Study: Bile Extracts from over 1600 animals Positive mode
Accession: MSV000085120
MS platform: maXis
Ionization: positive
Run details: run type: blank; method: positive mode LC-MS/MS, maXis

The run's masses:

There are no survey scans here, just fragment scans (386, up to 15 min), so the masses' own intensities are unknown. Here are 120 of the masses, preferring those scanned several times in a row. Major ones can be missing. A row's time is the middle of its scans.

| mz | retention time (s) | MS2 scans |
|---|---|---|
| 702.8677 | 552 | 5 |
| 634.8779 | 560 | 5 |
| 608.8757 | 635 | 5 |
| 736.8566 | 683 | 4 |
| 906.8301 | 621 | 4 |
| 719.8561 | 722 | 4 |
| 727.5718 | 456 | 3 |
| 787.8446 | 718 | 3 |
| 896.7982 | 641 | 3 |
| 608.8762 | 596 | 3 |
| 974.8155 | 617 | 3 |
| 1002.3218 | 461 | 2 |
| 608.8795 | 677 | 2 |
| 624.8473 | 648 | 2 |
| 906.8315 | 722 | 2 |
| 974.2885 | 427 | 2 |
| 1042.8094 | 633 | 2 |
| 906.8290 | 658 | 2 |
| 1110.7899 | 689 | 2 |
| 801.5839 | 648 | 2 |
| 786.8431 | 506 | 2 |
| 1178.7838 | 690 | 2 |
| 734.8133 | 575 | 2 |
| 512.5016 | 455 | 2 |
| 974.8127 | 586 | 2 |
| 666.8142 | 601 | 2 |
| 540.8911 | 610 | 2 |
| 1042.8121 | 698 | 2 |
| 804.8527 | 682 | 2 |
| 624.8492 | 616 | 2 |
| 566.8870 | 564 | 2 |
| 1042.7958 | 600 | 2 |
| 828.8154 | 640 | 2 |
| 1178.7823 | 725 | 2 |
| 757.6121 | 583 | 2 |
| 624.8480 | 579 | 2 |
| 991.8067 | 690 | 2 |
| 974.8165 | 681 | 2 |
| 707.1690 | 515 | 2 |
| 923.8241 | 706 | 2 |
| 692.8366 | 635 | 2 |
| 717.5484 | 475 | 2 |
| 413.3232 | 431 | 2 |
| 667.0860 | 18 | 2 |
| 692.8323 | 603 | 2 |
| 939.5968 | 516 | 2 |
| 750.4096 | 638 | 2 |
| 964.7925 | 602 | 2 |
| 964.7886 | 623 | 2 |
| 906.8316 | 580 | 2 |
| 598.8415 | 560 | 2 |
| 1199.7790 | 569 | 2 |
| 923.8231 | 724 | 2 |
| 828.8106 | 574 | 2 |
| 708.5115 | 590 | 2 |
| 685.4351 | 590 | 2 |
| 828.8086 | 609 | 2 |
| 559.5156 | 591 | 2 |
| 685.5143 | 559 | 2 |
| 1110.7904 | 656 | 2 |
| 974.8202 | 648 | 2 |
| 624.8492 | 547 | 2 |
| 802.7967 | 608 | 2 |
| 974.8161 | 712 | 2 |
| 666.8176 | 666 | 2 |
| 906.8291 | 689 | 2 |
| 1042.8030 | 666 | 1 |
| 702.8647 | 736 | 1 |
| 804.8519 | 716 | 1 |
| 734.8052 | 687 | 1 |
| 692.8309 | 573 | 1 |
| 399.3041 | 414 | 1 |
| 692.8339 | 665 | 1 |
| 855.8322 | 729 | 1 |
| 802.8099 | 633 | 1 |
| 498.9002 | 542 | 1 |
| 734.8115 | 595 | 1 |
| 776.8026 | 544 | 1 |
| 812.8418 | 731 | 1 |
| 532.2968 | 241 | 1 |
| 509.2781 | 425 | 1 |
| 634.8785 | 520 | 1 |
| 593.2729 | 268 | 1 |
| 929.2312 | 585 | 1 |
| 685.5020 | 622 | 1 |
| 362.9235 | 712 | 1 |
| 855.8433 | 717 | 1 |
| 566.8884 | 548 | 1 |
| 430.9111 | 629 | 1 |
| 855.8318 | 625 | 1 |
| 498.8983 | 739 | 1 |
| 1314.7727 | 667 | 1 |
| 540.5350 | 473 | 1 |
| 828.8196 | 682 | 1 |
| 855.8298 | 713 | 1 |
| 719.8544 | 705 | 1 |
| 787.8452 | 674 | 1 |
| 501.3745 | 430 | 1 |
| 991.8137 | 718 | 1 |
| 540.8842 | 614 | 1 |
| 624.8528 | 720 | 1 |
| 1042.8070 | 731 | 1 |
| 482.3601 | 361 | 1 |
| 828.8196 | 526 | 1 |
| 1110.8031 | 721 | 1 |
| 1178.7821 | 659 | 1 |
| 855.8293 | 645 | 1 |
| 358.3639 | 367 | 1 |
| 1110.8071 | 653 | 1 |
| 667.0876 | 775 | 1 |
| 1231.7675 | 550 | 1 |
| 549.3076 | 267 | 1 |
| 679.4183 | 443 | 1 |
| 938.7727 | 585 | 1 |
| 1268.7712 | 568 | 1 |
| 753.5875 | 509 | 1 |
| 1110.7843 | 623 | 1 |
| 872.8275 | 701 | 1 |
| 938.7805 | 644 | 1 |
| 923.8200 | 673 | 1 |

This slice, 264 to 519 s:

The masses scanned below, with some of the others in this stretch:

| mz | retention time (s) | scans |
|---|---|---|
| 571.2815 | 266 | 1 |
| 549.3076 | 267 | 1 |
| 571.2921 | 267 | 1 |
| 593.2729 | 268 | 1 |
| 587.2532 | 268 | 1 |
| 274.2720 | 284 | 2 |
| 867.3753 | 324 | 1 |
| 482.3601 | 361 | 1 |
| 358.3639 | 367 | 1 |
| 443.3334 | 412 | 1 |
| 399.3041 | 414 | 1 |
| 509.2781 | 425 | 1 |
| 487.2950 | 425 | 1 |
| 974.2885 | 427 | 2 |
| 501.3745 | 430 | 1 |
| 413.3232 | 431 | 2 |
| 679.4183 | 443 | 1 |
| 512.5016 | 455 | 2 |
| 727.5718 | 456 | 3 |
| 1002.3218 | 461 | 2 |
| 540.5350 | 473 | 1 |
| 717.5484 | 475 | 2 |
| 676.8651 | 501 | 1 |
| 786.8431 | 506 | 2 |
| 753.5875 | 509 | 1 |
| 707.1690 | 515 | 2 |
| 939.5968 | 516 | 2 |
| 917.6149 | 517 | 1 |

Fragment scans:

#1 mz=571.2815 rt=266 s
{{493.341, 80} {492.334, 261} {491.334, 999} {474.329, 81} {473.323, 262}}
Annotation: Composition C26H48KN2O7S+; not identified further. This ion alone may not settle the call. Much of the strong signal is not assigned to this ion.

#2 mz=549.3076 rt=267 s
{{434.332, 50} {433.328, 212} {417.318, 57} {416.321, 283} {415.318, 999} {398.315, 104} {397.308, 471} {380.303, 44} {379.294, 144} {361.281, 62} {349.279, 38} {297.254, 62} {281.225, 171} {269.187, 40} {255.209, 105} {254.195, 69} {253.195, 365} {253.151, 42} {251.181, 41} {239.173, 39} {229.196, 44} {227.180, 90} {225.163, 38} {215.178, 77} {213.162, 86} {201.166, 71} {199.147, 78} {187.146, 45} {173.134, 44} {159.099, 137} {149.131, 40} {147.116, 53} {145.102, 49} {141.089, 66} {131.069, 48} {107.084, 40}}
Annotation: Composition C27H49O9S+; not identified further. A better scan would help confirm this. Much of the strong signal is not assigned to this ion.

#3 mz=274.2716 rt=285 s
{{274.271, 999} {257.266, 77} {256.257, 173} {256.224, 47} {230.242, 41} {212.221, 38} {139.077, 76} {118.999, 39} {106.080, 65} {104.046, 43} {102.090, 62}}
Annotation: Composition C16H36NO2+; not identified further. A better scan would help confirm this.

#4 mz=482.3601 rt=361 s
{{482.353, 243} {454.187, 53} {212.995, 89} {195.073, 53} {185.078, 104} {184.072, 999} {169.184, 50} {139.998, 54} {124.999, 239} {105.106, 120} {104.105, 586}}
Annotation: Probably LPC O-16:0, C24H52NO6P, as [M+H]+. Confidence 0.87.
Peak assignments:
- m/z 124.999 C2H6O4P+
- m/z 184.072 C5H15NO4P+

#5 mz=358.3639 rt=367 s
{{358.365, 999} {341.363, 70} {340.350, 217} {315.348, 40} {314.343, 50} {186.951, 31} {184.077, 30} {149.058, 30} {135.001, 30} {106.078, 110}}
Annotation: Composition C22H48NO2+; not identified further. A better scan would help confirm this.

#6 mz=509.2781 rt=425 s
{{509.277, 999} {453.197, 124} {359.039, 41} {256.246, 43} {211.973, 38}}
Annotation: Tentative composition C29H43NaO4P+. This ion alone may not settle the call.

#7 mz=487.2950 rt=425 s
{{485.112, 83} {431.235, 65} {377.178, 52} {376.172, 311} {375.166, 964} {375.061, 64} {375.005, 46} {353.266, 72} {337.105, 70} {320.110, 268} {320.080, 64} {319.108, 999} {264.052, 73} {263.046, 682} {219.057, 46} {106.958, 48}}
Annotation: Tentatively CC(C)(C)c1cc2c(c(C(C)(C)C)c1)OP(=O)(O)Oc1c(cc(C(C)(C)C)cc1C(C)(C)C)C2 (C29H43O4P, [M+H]+). Confidence 0.58.
Chance of each structure for C29H43O4P [M+H]+:
- CC(C)(C)c1cc2c(c(C(C)(C)C)c1)OP(=O)(O)Oc1c(cc(C(C)(C)C)cc1C(C)(C)C)C2, p=58%
- none of these, p=42%
Peak assignments:
- m/z 263.046 C13H12O4P+
- m/z 319.108 C17H20O4P+
- m/z 431.235 C25H36O4P+

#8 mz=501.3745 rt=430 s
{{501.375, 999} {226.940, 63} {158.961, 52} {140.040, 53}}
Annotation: Composition C26H54NaO7+; not identified further. This ion alone may not settle the call.

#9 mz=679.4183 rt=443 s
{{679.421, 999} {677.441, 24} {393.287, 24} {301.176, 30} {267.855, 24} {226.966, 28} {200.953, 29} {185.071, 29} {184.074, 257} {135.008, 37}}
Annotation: Candidate ion formulas, none certain: C34H64O11P+ 0.09.

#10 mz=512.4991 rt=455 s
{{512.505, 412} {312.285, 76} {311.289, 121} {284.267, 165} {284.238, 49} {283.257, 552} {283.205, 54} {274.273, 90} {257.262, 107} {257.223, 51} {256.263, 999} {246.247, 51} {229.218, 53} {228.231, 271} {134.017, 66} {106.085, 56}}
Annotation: Composition C32H66NO3+; not identified further. A better scan would help confirm this. Confidence 0.94.
Peak assignments:
- m/z 106.085 C4H12NO2+
- m/z 228.231 C14H30NO+
- m/z 256.263 C16H34NO+
- m/z 257.223 C19H29+
- m/z 274.273 C16H36NO2+
- m/z 512.505 C32H66NO3+ precursor

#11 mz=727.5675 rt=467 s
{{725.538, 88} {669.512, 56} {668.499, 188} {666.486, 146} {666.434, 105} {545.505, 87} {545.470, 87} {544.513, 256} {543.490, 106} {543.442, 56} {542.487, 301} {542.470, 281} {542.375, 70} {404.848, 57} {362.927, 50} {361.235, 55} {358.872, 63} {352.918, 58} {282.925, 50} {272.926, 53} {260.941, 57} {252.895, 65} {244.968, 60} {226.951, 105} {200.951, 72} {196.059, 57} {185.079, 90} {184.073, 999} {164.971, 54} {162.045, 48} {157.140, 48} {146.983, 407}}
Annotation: Probably SM 36:3;O2, C41H79N2O6P, as [M+H]+. A better scan would help confirm this. Confidence 0.75.
Peak assignments:
- m/z 146.983 C4H4O4P+
- m/z 184.073 C5H15NO4P+
- m/z 542.470 C32H65NO3P+
- m/z 668.499 C38H71NO6P+

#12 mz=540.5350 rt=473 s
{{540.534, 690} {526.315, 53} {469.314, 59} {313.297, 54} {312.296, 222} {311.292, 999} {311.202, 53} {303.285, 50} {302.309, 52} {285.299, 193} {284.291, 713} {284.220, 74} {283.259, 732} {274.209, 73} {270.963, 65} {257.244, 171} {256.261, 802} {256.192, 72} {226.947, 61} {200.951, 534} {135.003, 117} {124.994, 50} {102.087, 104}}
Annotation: Tentative composition C34H70NO3+. A better scan would help confirm this. Much of the strong signal is not assigned to this ion.

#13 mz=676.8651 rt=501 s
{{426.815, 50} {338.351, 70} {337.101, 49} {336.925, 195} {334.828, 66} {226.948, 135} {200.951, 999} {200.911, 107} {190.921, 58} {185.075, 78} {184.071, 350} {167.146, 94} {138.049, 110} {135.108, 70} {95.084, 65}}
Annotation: Reads as inorganic or metal-containing ion. Confidence 0.80.

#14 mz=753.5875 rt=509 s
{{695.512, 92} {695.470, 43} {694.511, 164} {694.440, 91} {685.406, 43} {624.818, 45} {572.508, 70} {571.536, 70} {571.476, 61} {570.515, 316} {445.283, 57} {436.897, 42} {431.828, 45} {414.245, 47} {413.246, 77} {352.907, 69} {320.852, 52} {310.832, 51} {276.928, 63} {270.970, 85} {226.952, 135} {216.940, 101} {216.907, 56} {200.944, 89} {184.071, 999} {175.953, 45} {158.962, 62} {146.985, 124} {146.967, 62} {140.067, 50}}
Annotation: Tentative composition C43H82N2O6P+. Much of the strong signal is not assigned to this ion.

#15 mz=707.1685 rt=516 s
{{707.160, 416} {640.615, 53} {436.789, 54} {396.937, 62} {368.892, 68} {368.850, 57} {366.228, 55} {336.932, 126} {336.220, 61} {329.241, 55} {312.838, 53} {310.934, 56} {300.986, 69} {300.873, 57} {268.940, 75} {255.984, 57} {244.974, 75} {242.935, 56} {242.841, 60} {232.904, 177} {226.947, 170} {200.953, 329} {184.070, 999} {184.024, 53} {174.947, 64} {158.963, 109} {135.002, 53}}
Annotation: Reads as siloxane background ion. A better scan would help confirm this. Confidence 0.93.

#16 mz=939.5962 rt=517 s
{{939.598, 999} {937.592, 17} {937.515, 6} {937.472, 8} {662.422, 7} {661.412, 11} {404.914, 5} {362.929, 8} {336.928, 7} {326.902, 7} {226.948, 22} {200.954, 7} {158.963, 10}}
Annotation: Tentative composition C49H89NaO13P+. A better scan would help confirm this.

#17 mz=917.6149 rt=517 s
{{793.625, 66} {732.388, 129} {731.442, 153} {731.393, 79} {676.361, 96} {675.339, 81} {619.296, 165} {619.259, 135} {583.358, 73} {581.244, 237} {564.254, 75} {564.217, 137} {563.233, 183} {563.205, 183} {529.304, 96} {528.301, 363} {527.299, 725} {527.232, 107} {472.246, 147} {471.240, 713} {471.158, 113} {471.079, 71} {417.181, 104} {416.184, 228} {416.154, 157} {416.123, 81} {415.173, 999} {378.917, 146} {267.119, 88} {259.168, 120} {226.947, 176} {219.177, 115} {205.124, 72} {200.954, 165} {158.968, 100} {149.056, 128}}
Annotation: Tentatively CC(C)(C)c1cc(CCC(=O)OCC(CO)(COC(=O)CCc2cc(C(C)(C)C)c(O)c(C(C)(C)C)c2)COC(=O)CCc2cc(C(C)(C)C)c(O)c(C(C)(C)C)c2)cc(C(C)(C)C)c1O (C56H84O10, [M+H]+). A better scan would help confirm this. Confidence 0.68.
Chance of each structure for C56H84O10 [M+H]+:
- CC(C)(C)c1cc(CCC(=O)OCC(CO)(COC(=O)CCc2cc(C(C)(C)C)c(O)c(C(C)(C)C)c2)COC(=O)CCc2cc(C(C)(C)C)c(O)c(C(C)(C)C)c2)cc(C(C)(C)C)c1O, p=68%
- none of these, p=32%
Peak assignments:
- m/z 205.124 C13H17O2+
- m/z 259.168 C17H23O2+
- m/z 267.119 C21H15+
- m/z 415.173 C23H27O7+
- m/z 417.181 C30H25O2+
- m/z 471.158 C32H23O4+
- m/z 471.240 C27H35O7+
- m/z 527.232 C29H35O9+
- m/z 527.299 C31H43O7+
- m/z 583.358 C35H51O7+

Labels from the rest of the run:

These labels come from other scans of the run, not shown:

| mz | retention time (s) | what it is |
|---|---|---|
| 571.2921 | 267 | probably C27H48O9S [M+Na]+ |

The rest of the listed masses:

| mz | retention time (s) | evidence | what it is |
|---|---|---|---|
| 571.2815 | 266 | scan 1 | probably C26H48KN2O7S+ (the spectrum may be mixed) |
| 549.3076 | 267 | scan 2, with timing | probably [M+H]+ of the molecule that gives 571.2921 (C27H48O9S) |
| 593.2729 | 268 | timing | probably [M+2Na-H]+ of the molecule that gives 571.2921 (C27H48O9S) |
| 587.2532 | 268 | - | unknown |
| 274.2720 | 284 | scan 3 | probably C16H36NO2+ |
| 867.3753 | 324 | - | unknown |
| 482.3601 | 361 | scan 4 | likely LPC O-16:0, C24H52NO6P [M+H]+ |
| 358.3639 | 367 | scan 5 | probably C22H48NO2+ |
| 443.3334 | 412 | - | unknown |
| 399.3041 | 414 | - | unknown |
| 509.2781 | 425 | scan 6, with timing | probably [M+Na]+ of the molecule that gives 487.2950 (C29H43O4P), usually a lab contaminant |
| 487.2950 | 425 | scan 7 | tentatively CC(C)(C)c1cc2c(c(C(C)(C)C)c1)OP(=O)(O)Oc1c(cc(C(C)(C)C)cc1C(C)(C)C)C2, C29H43O4P [M+H]+, usually a lab contaminant |
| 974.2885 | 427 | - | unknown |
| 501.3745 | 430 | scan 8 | probably C26H54NaO7+ |
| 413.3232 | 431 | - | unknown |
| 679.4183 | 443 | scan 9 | unknown |
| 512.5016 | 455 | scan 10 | probably C32H66NO3+ |
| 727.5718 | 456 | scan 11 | likely SM 36:3;O2, C41H79N2O6P [M+H]+ |
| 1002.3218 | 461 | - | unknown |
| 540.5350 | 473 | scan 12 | tentatively C34H70NO3+ (the spectrum may be mixed) |
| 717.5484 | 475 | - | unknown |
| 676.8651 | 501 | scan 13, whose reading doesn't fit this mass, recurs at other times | unknown (perhaps background, or a peak's tail) |
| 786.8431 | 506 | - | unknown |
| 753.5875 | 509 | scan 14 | tentatively C43H82N2O6P+ (the spectrum may be mixed) |
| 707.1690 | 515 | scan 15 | probably a siloxane background ion |
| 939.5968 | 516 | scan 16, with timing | tentatively C49H89NaO13P+, though it may just be [M+Na]+ of the molecule that gives 917.6149 (C56H84O10), usually a lab contaminant |
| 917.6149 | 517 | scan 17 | tentatively CC(C)(C)c1cc(CCC(=O)OCC(CO)(COC(=O)CCc2cc(C(C)(C)C)c(O)c(C(C)(C)C)c2)COC(=O)CCc2cc(C(C)(C)C)c(O)c(C(C)(C)C)c2)cc(C(C)(C)C)c1O, C56H84O10 [M+H]+, usually a lab contaminant |

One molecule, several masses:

- At 267 s, 3 masses probably come from one molecule, C27H48O9S: 571.2921 [M+Na]+, 549.3076 [M+H]+ and 593.2729 [M+2Na-H]+.
- At 425 s, 2 masses probably come from one molecule, tentatively CC(C)(C)c1cc2c(c(C(C)(C)C)c1)OP(=O)(O)Oc1c(cc(C(C)(C)C)cc1C(C)(C)C)C2 (C29H43O4P), usually a lab contaminant: 487.2950 [M+H]+ and 509.2781 [M+Na]+.